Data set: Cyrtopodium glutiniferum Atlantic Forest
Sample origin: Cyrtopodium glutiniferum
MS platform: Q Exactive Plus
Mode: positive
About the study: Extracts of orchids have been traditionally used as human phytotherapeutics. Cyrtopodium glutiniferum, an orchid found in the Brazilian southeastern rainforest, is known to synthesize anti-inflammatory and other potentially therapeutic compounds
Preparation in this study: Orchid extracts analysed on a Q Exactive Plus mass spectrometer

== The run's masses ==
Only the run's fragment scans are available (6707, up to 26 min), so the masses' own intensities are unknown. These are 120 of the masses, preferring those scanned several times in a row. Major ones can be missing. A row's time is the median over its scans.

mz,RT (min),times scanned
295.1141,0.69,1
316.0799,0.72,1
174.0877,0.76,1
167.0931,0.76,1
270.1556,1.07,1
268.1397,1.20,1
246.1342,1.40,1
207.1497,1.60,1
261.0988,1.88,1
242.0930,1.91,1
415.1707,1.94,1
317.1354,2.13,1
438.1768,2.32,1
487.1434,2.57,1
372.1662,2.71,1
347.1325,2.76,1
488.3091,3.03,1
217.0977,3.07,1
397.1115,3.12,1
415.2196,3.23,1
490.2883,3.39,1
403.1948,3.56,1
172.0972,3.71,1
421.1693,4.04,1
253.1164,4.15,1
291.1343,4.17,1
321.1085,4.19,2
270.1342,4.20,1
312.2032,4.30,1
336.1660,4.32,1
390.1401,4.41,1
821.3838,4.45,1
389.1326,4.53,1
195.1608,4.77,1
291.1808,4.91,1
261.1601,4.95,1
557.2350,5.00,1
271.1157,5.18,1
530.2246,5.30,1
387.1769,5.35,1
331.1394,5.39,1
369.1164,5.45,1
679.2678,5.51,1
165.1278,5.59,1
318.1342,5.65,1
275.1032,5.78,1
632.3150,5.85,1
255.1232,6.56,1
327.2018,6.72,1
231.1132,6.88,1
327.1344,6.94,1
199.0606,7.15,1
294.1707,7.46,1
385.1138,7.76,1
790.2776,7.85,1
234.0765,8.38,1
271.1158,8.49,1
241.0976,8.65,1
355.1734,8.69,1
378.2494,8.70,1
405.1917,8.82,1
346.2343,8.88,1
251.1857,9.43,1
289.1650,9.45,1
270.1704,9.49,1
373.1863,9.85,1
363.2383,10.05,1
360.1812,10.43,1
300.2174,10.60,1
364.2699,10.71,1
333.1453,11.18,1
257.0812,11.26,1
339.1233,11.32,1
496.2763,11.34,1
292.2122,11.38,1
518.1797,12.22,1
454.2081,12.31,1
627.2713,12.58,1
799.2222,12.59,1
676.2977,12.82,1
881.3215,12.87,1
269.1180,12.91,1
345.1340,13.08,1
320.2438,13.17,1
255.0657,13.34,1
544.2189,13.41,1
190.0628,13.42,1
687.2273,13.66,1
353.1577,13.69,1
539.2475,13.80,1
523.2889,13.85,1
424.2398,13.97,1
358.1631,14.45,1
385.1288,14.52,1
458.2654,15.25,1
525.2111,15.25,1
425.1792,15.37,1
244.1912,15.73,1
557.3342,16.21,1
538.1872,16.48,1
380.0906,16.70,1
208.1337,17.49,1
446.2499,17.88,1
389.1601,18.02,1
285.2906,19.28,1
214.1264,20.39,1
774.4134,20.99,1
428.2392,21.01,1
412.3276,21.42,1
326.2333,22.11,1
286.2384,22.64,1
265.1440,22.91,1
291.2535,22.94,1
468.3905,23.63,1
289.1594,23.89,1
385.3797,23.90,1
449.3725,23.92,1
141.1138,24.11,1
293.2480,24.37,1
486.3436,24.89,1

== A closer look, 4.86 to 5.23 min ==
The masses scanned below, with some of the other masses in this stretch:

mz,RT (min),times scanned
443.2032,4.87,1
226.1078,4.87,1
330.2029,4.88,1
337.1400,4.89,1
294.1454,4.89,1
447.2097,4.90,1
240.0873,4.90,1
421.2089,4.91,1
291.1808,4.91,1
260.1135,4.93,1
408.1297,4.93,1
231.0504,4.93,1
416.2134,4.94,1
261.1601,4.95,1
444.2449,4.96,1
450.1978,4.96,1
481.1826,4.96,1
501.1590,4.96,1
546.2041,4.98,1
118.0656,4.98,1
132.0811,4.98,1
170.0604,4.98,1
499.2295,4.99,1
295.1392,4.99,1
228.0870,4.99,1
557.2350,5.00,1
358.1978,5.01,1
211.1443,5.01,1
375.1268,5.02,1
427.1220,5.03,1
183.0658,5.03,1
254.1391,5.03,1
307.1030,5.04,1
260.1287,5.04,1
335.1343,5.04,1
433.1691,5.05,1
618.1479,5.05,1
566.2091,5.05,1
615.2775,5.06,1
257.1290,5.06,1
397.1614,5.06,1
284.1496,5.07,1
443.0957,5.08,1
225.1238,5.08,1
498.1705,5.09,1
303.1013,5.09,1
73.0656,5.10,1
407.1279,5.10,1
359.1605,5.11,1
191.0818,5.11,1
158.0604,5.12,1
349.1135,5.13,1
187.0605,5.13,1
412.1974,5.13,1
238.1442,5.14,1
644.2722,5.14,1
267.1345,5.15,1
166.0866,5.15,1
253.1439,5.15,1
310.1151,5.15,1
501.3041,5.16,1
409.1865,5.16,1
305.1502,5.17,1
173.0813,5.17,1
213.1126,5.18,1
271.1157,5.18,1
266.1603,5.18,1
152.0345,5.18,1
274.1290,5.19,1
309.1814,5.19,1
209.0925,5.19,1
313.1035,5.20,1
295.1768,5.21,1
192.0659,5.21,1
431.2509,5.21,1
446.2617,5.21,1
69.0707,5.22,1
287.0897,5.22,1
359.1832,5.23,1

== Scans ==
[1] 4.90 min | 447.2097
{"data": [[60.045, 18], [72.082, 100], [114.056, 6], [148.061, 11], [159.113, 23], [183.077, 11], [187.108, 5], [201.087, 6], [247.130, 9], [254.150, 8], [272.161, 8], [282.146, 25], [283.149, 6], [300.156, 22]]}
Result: Ion C18H31N4O9+, likely [M+H]+ of C18H30N4O9; structure open. (p = 1.00). Class: Carboxylic acids and derivatives.
Candidates for C18H30N4O9 [M+H]+, with the chance of each:
CC(=O)NC(C)C(=O)NC(CO)C(=O)NC(C(=O)NC(CCC(=O)O)C(=O)O)C(C)C (in silico): 0.14
other: 0.86
Annotated peaks:
300.156: C13H22N3O5+ loss of C5H9NO4
282.146: C13H20N3O4+ loss of C5H11NO5
247.130: C10H19N2O5+
187.108: C8H15N2O3+
183.077: C8H11N2O3+
159.113: C7H15N2O2+
148.061: C5H10NO4+
114.056: C5H8NO2+
72.082: C4H10N+
60.045: C2H6NO+

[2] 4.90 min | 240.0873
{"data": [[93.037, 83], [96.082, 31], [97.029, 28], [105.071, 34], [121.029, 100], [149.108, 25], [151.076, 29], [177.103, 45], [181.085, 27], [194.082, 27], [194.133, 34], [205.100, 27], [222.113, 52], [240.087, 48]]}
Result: Ion formula probably C11H14NO5+. (p = 0.58).
Annotated peaks:
240.087: C11H14NO5+ precursor
194.082: C10H12NO3+ loss of CH2O2
151.076: C9H11O2+ loss of C2H3NO3
121.029: C7H5O2+ loss of C4H9NO3
105.071: C8H9+ loss of C3H5NO5
97.029: C5H5O2+ loss of C6H9NO3
96.082: C6H10N+ loss of C5H4O5

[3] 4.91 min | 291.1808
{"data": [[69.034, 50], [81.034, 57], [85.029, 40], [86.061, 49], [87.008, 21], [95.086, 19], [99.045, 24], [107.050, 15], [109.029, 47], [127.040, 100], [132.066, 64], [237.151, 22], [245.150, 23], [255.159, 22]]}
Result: Ion C14H27O6+, likely [M+H]+ of C14H26O6; structure open. (p = 0.94).
Annotated peaks:
237.151: C14H21O3+ loss of 3 H2O
127.040: C6H7O3+
109.029: C6H5O2+
107.050: C7H7O+
99.045: C5H7O2+ loss of C9H20O4
95.086: C7H11+ loss of C7H16O6
87.008: C3H3O3+
85.029: C4H5O2+
81.034: C5H5O+
69.034: C4H5O+

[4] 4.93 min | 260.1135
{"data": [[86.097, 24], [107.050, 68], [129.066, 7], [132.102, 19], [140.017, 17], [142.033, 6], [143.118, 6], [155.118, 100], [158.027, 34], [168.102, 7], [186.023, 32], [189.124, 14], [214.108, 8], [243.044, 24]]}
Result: Ion formula probably C11H18NO6+. This scan alone may not settle the call. Some main peaks are unassigned, so the spectrum may be mixed.

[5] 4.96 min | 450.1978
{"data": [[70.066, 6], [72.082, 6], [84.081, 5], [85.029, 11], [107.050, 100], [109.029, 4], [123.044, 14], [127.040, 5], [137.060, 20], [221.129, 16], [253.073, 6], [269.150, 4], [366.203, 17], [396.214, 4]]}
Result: Ion C19H32NO11+, likely [M+NH4]+ of C19H28O11; structure open. (p = 0.96).
Annotated peaks:
137.060: C8H9O2+
127.040: C6H7O3+
123.044: C7H7O2+
107.050: C7H7O+
85.029: C4H5O2+

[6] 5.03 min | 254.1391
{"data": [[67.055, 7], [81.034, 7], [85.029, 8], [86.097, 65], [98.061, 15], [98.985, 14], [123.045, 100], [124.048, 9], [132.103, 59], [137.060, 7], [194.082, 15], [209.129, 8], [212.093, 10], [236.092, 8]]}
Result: Ion C13H20NO4+, likely [M+H]+ of C13H19NO4; structure open. (p = 0.99). Class: Carboxylic acids and derivatives.
Annotated peaks:
212.093: C10H14NO4+ loss of C3H6
194.082: C10H12NO3+ loss of C3H8O
137.060: C8H9O2+ loss of C5H11NO2
132.103: C6H14NO2+ loss of C7H6O2
123.045: C7H7O2+ loss of C6H13NO2
98.061: C5H8NO+ loss of C8H12O3
86.097: C5H12N+ loss of C8H8O4
85.029: C4H5O2+ loss of C9H15NO2
81.034: C5H5O+ loss of C8H15NO3
67.055: C5H7+ loss of C8H13NO4

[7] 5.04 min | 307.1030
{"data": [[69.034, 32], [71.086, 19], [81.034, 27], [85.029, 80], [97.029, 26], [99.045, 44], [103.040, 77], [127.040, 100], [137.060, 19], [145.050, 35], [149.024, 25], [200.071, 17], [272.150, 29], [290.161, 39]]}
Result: Formula only (level 4): ion C12H19O9+; adduct uncertain.
Annotated peaks:
149.024: C8H5O3+
145.050: C6H9O4+ loss of C6H10O5
137.060: C8H9O2+ loss of C4H10O7
127.040: C6H7O3+ loss of C6H12O6
103.040: C4H7O3+
99.045: C5H7O2+
97.029: C5H5O2+
85.029: C4H5O2+
81.034: C5H5O+
71.086: C5H11+
69.034: C4H5O+

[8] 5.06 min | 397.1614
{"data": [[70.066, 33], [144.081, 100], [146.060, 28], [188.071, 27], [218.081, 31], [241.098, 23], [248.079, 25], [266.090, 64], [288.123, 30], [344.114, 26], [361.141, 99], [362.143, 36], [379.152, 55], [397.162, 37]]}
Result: Ion formula probably C18H25N2O8+. (p = 0.81).
Annotated peaks:
397.162: C18H25N2O8+ precursor
379.152: C18H23N2O7+ loss of H2O
361.141: C18H21N2O6+ loss of 2 H2O
344.114: C18H18NO6+ loss of 2 H2O + NH3
248.079: C9H14NO7+ loss of C9H11NO
218.081: C12H12NO3+ loss of C6H13NO5
188.071: C11H10NO2+
146.060: C9H8NO+
144.081: C10H10N+
70.066: C4H8N+

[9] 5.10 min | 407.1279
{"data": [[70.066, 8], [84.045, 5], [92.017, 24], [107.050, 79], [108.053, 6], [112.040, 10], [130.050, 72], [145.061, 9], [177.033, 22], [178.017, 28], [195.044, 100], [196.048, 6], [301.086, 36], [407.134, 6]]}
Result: Ion C19H23N2O6S+, likely [M+H]+ of C19H22N2O6S; structure open. (p = 0.94). Class: Carboxylic acids and derivatives.
Annotated peaks:
407.134: C19H23N2O6S+ precursor
195.044: C5H11N2O4S+
178.017: C5H8NO4S+
177.033: C5H9N2O3S+
145.061: C5H9N2O3+
130.050: C5H8NO3+
112.040: C5H6NO2+
107.050: C7H7O+
92.017: C2H6NOS+
84.045: C4H6NO+
70.066: C4H8N+

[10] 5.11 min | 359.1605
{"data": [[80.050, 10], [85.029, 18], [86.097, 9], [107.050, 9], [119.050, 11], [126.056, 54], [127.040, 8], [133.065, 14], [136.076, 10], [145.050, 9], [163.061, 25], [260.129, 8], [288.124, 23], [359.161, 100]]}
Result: Fragments with one fitting formula: 136.076 C8H10NO+, 127.040 C6H7O3+, 126.056 C6H8NO2+, 107.050 C7H7O+, 86.097 C5H12N+, 85.029 C4H5O2+, 80.050 C5H6N+. Often a marker: 136.076 (tyrosine immonium), 86.097 (leucine or isoleucine immonium); isomers are possible. Formula candidates: C19H23N2O5+ 0.30.

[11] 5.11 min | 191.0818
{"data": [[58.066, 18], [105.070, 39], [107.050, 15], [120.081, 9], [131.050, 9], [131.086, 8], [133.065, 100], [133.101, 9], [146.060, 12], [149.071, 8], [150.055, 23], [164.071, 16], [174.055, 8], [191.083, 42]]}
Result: The ion is C10H11N2O2+. (p = 0.93).
Annotated peaks:
191.083: C10H11N2O2+ precursor
174.055: C10H8NO2+ loss of NH3
164.071: C9H10NO2+ loss of HCN
150.055: C8H8NO2+ loss of C2H3N
149.071: C8H9N2O+ loss of C2H2O
146.060: C9H8NO+ loss of CH3NO
133.065: C9H9O+ loss of CH2N2O
131.050: C9H7O+ loss of CH4N2O
120.081: C8H10N+ loss of C2HNO2
107.050: C7H7O+ loss of C3H4N2O
105.070: C8H9+ loss of C2H2N2O2

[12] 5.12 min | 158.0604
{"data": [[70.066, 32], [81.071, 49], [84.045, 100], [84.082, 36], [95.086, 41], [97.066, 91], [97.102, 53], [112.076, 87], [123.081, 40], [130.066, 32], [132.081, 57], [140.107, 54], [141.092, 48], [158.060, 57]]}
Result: Ion formula probably C10H8NO+. Some main peaks are unassigned, so the spectrum may be mixed.

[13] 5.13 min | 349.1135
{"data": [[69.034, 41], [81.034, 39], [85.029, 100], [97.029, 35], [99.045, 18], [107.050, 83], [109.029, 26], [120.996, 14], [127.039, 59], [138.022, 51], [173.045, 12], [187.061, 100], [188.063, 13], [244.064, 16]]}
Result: The ion is C14H21O10+. (p = 0.99).
Annotated peaks:
187.061: C8H11O5+ loss of C6H10O5
173.045: C7H9O5+ loss of C7H12O5
127.039: C6H7O3+
109.029: C6H5O2+
107.050: C7H7O+
99.045: C5H7O2+
97.029: C5H5O2+
85.029: C4H5O2+
81.034: C5H5O+
69.034: C4H5O+

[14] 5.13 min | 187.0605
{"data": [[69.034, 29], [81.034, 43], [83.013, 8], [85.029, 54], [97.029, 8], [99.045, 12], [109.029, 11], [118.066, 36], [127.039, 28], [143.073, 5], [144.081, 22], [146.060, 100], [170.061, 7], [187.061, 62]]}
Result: The ion is C8H11O5+. This scan alone may not settle the call. (p = 0.98).
Candidates, with the chance of each:
CC(=O)OC1C2OCC(O2)C(O)C1O as [M+H-H2O]+: 0.14
CC(=O)OC1C(O)C2COC(O2)C1O as [M+H-H2O]+: 0.11
CC(=O)OC1C2OCC(O2)C2OC21 as [M+H]+: 0.03
other: 0.72
Annotated peaks:
187.061: C8H11O5+ precursor
127.039: C6H7O3+ loss of C2H4O2
109.029: C6H5O2+ loss of C2H6O3
99.045: C5H7O2+ loss of C3H4O3
97.029: C5H5O2+ loss of C3H6O3
85.029: C4H5O2+ loss of C4H6O3
83.013: C4H3O2+ loss of C4H8O3
81.034: C5H5O+ loss of C3H6O4
69.034: C4H5O+ loss of C4H6O4

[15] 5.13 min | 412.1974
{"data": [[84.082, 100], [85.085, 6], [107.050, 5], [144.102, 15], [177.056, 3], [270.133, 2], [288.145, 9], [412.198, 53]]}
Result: Ion C20H30NO8+, likely [M+H]+ of C20H29NO8; structure open. (p = 0.85).
Annotated peaks:
412.198: C20H30NO8+ precursor
288.145: C13H22NO6+ loss of C7H8O2
144.102: C7H14NO2+
107.050: C7H7O+
84.082: C5H10N+

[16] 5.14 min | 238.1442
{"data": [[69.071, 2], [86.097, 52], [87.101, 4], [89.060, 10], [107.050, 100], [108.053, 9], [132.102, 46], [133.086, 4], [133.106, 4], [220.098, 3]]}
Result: Ion C13H20NO3+, likely [M+H]+ of C13H19NO3; structure open. (p = 0.99).
Annotated peaks:
132.102: C6H14NO2+ loss of C7H6O
107.050: C7H7O+ loss of C6H13NO2
86.097: C5H12N+ loss of C8H8O3

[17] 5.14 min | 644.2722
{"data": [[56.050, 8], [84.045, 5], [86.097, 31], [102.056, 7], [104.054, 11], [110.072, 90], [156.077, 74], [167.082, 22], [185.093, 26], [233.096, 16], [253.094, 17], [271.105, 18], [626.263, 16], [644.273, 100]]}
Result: Ion C26H42N7O10S+, likely [M+H]+ of C26H41N7O10S; structure open. (p = 0.99). Class: Carboxylic acids and derivatives.
Annotated peaks:
644.273: C26H42N7O10S+ precursor
626.263: C26H40N7O9S+ loss of H2O
233.096: C9H17N2O3S+
185.093: C8H13N2O3+
167.082: C8H11N2O2+
156.077: C6H10N3O2+
110.072: C5H8N3+
104.054: C4H10NS+
102.056: C4H8NO2+
86.097: C5H12N+
84.045: C4H6NO+
56.050: C3H6N+

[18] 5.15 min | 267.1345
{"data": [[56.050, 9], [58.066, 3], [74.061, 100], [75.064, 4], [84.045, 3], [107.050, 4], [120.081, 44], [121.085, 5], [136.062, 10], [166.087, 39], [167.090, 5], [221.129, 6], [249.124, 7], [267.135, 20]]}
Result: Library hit: H-Thr-Phe-OH; C13H18N2O4; [M+H]+; CC(O)C(N)C(=O)NC(Cc1ccccc1)C(=O)O. (Carboxylic acids and derivatives).
Annotated peaks:
267.135: C13H19N2O4+ precursor
249.124: C13H17N2O3+ loss of H2O
221.129: C12H17N2O2+ loss of CH2O2
166.087: C9H12NO2+ (piece *NC(Cc1ccccc1)C(=O)O)
120.081: C8H10N+ phenylalanine immonium
84.045: C4H6NO+ loss of C9H13NO3
74.061: C3H8NO+ loss of C10H11NO3
58.066: C3H8N+
56.050: C3H6N+

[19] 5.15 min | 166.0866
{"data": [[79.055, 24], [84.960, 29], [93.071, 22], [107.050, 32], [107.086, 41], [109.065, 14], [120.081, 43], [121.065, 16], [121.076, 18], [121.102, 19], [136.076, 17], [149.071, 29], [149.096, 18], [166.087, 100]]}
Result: Ion C9H12NO2+, likely [M+H]+ of C9H11NO2; structure open. (p = 0.84).
Annotated peaks:
166.087: C9H12NO2+ precursor
136.076: C8H10NO+ loss of CH2O
121.065: C8H9O+ loss of CH3NO
120.081: C8H10N+ loss of CH2O2
109.065: C7H9O+ loss of C2H3NO
107.086: C8H11+ loss of CHNO2
107.050: C7H7O+ loss of C2H5NO
93.071: C7H9+ loss of C2H3NO2
79.055: C6H7+ loss of C3H5NO2

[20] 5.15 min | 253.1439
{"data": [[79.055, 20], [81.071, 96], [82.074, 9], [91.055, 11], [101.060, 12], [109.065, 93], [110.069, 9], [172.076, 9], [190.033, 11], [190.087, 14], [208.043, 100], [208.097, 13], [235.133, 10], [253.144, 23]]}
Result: The ion is C14H21O4+. (p = 1.00).
Annotated peaks:
253.144: C14H21O4+ precursor
109.065: C7H9O+ loss of C7H12O3
101.060: C5H9O2+ loss of C9H12O2
91.055: C7H7+ loss of C7H14O4
81.071: C6H9+ loss of C8H12O4
79.055: C6H7+ loss of C8H14O4

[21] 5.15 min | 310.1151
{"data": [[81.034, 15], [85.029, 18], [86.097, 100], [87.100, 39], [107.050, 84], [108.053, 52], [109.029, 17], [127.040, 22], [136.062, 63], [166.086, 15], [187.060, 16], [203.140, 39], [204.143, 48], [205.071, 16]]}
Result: Ion C12H16N5O5+, likely [M+H]+ of C12H15N5O5; structure open. (p = 0.78).
Candidates for C12H15N5O5 [M+H]+, with the chance of each:
CC(=O)OCC1OC(n2cnc3c(N)ncnc32)C(O)C1O: 0.14
other: 0.86
Annotated peaks:
136.062: C5H6N5+ loss of C7H10O5
127.040: C6H7O3+ loss of C6H9N5O2
109.029: C6H5O2+
107.050: C7H7O+
86.097: C5H12N+
85.029: C4H5O2+
81.034: C5H5O+

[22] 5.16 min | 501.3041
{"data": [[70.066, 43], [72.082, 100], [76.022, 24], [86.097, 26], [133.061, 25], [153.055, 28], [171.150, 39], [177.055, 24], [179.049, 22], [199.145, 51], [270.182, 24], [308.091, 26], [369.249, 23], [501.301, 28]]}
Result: Ion formula probably C22H41N6O7+. Another ion of the same compound would help confirm this. (p = 0.68).
Annotated peaks:
501.301: C22H41N6O7+ precursor
270.182: C11H22N6O2+•
199.145: C10H19N2O2+
179.049: C13H7O+
177.055: C10H9O3+
171.150: C9H19N2O+
153.055: C8H9O3+
133.061: C4H9N2O3+
86.097: C5H12N+
72.082: C4H10N+
70.066: C4H8N+

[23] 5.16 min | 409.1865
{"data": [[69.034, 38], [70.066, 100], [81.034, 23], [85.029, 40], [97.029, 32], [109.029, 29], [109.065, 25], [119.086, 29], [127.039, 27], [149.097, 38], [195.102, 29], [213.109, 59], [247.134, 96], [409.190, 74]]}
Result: Mass differences fit C6H10O5 to 247.134. Fragments with one fitting formula: 149.097 C10H13O+, 127.039 C6H7O3+, 119.086 C9H11+, 109.065 C7H9O+, 109.029 C6H5O2+, 97.029 C5H5O2+, 85.029 C4H5O2+, 81.034 C5H5O+, 70.066 C4H8N+. Often a marker: 70.066 (proline immonium); isomers are possible.

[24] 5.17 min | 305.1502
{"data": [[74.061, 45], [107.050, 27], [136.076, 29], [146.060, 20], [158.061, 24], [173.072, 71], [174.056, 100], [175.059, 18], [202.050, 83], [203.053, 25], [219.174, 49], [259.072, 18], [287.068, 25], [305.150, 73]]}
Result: Ion C16H21N2O4+, likely [M+H]+ of C16H20N2O4; structure open. (p = 0.85).
Candidates for C16H20N2O4 [M+H]+, with the chance of each:
CC(C)C(NC(Cc1c[nH]c2ccccc12)C(=O)O)C(=O)O: 0.11
other: 0.89
Annotated peaks:
305.150: C16H21N2O4+ precursor
202.050: C11H8NO3+ loss of C5H13NO
174.056: C10H8NO2+ loss of C6H13NO2
173.072: C10H9N2O+ loss of C6H12O3
158.061: C10H8NO+ loss of C6H13NO3
146.060: C9H8NO+ loss of C7H13NO3
136.076: C8H10NO+ loss of C8H11NO3
107.050: C7H7O+ loss of C9H14N2O3
74.061: C3H8NO+

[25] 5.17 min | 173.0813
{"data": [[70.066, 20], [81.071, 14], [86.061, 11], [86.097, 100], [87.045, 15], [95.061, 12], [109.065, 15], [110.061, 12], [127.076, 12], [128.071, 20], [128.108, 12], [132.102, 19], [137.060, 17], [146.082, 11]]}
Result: Mass differences fit 2 H2O to 137.060, CH2O2 to 127.076, CH2O2 + H2O to 109.065. Fragments with one fitting formula: 128.071 C6H10NO2+, 127.076 C7H11O2+, 110.061 C6H8NO+, 109.065 C7H9O+, 95.061 C5H7N2+, 87.045 C4H7O2+, 81.071 C6H9+, 70.066 C4H8N+. Often a marker: 70.066 (proline immonium); isomers are possible.

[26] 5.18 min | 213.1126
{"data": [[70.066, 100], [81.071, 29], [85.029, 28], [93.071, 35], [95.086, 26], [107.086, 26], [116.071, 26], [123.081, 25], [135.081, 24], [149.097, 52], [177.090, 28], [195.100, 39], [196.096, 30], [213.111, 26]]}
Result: Mass differences fit CH2O2 + H2O to 149.097, C5H8O4 to 81.071. Fragments with one fitting formula: 149.097 C10H13O+, 135.081 C9H11O+, 123.081 C8H11O+, 107.086 C8H11+, 95.086 C7H11+, 93.071 C7H9+, 85.029 C4H5O2+, 81.071 C6H9+, 70.066 C4H8N+. Often a marker: 70.066 (proline immonium); isomers are possible.

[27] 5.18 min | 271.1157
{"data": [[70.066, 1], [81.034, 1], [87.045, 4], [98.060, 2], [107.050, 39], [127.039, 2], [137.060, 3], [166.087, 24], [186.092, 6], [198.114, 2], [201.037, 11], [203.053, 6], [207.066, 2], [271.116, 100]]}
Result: Ion formula probably C11H20NaO6+. (p = 0.65).
Annotated peaks:
271.116: C11H20NaO6+ precursor
203.053: C6H12NaO6+ loss of C5H8
201.037: C6H10NaO6+ loss of C5H10
137.060: C8H9O2+
127.039: C6H7O3+
107.050: C7H7O+
87.045: C4H7O2+ loss of C7H13NaO4

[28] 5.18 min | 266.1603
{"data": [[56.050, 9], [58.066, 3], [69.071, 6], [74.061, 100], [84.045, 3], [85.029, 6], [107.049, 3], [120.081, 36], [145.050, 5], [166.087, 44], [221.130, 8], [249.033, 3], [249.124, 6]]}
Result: The ion is C11H24NO6+. (p = 0.95).
Annotated peaks:
166.087: C9H12NO2+
145.050: C6H9O4+
85.029: C4H5O2+
69.071: C5H9+ loss of C6H15NO6

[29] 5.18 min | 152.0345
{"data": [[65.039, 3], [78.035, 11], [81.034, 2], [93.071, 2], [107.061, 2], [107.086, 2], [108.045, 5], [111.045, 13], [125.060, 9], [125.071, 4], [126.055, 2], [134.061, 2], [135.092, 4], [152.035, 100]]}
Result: Ion formula probably C7H6NO3+.

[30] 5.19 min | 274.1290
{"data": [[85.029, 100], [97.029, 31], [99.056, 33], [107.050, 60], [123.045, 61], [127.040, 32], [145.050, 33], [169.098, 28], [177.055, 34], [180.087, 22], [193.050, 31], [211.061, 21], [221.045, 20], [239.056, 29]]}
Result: The ion is C12H20NO6+. (p = 1.00).
Annotated peaks:
211.061: C10H11O5+
193.050: C10H9O4+
180.087: C6H14NO5+ loss of C6H6O
177.055: C10H9O3+
145.050: C6H9O4+ loss of C6H11NO2
127.040: C6H7O3+ loss of C6H13NO3
123.045: C7H7O2+ loss of C5H13NO4
107.050: C7H7O+ loss of C5H13NO5
97.029: C5H5O2+ loss of C7H15NO4
85.029: C4H5O2+ loss of C8H15NO4

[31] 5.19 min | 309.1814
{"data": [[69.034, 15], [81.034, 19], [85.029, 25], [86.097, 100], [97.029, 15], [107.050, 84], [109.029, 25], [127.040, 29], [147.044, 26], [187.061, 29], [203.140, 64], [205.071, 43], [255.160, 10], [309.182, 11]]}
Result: Ion C16H25N2O4+, likely [M+H]+ of C16H24N2O4; structure open. (p = 0.86).
Annotated peaks:
309.182: C16H25N2O4+ precursor
255.160: C14H23O4+ loss of C2H2N2
203.140: C9H19N2O3+ loss of C7H6O
147.044: C9H7O2+ loss of C7H18N2O2
127.040: C6H7O3+ loss of C10H18N2O
109.029: C6H5O2+
107.050: C7H7O+
97.029: C5H5O2+
86.097: C5H12N+
85.029: C4H5O2+
81.034: C5H5O+
69.034: C4H5O+

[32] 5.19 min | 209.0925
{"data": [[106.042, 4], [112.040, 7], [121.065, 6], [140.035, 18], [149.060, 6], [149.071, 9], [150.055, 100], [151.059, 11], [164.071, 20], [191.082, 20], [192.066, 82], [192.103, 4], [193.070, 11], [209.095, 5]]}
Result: The ion is C10H13N2O3+. (p = 0.99).
Annotated peaks:
209.095: C10H13N2O3+ precursor
192.066: C10H10NO3+ loss of NH3
191.082: C10H11N2O2+ loss of H2O
164.071: C9H10NO2+ loss of CH3NO
150.055: C8H8NO2+ loss of C2H5NO
149.071: C8H9N2O+ loss of C2H4O2
149.060: C9H9O2+ loss of CH4N2O
140.035: C6H6NO3+ loss of C4H7N
121.065: C8H9O+ loss of C2H4N2O2
112.040: C5H6NO2+ loss of C5H7NO

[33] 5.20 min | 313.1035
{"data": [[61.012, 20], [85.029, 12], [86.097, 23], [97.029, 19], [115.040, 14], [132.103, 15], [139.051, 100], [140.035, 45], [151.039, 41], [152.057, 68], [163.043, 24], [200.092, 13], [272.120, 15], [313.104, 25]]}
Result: Fragments with one fitting formula: 151.039 C8H7O3+, 140.035 C6H6NO3+, 139.051 C6H7N2O2+, 132.103 C6H14NO2+, 115.040 C5H7O3+, 97.029 C5H5O2+, 86.097 C5H12N+, 85.029 C4H5O2+. Often a marker: 86.097 (leucine or isoleucine immonium); isomers are possible.

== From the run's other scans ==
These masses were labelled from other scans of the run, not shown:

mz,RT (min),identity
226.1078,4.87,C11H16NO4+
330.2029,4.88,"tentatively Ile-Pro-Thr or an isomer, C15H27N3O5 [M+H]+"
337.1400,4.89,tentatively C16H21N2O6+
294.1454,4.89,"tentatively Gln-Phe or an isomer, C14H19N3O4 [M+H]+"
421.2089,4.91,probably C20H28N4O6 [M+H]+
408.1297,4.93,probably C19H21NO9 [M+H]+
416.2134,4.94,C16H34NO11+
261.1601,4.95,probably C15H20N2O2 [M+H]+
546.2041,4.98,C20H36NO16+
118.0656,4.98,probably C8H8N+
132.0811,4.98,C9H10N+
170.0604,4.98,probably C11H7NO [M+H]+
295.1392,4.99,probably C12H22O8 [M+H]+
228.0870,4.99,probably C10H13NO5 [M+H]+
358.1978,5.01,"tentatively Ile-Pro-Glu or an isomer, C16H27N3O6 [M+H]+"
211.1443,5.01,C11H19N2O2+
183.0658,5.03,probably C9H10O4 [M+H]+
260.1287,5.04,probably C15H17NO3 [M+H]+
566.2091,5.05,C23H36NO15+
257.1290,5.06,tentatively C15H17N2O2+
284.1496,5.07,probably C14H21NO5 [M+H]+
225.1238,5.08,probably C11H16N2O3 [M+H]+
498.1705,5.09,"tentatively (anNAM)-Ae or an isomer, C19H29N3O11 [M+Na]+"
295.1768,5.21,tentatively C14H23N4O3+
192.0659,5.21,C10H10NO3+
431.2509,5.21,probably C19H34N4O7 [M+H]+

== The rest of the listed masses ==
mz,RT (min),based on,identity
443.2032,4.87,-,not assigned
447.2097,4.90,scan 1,probably C18H30N4O9 [M+H]+
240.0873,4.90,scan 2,tentatively C11H14NO5+
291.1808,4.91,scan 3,probably C14H26O6 [M+H]+
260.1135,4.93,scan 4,tentatively C11H18NO6+ (the spectrum may be mixed)
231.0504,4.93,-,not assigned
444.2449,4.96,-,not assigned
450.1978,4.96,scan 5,probably C19H28O11 [M+NH4]+
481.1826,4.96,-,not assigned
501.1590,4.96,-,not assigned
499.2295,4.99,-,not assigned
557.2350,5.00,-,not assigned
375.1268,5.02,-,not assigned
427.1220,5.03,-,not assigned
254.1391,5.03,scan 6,probably C13H19NO4 [M+H]+
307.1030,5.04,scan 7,C12H19O9+
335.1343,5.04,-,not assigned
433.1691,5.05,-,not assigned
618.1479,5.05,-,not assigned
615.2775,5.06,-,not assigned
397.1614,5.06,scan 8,tentatively C18H25N2O8+
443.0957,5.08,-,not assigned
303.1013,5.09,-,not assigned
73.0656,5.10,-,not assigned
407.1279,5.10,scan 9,probably C19H22N2O6S [M+H]+
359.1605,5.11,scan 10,not assigned
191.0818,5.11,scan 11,C10H11N2O2+
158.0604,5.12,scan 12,tentatively C10H8NO+ (the spectrum may be mixed)
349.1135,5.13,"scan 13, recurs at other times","C14H21O10+ (perhaps background, or a peak's tail)"
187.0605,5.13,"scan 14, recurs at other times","probably C8H11O5+ (perhaps background, or a peak's tail)"
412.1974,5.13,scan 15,probably C20H29NO8 [M+H]+
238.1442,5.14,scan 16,probably C13H19NO3 [M+H]+
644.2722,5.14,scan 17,probably C26H41N7O10S [M+H]+
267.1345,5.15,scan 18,"putatively H-Thr-Phe-OH, C13H18N2O4 [M+H]+"
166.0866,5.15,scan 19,probably C9H11NO2 [M+H]+
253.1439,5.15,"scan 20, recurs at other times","C14H21O4+ (perhaps background, or a peak's tail)"
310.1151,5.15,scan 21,probably C12H15N5O5 [M+H]+
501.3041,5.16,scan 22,tentatively C22H41N6O7+
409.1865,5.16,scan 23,not assigned
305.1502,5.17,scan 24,probably C16H20N2O4 [M+H]+
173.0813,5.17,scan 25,not assigned
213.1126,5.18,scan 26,not assigned
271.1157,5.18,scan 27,tentatively C11H20NaO6+
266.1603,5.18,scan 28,C11H24NO6+
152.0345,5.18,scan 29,tentatively C7H6NO3+
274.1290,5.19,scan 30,C12H20NO6+
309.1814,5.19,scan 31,probably C16H24N2O4 [M+H]+
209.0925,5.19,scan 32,C10H13N2O3+
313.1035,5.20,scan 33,not assigned
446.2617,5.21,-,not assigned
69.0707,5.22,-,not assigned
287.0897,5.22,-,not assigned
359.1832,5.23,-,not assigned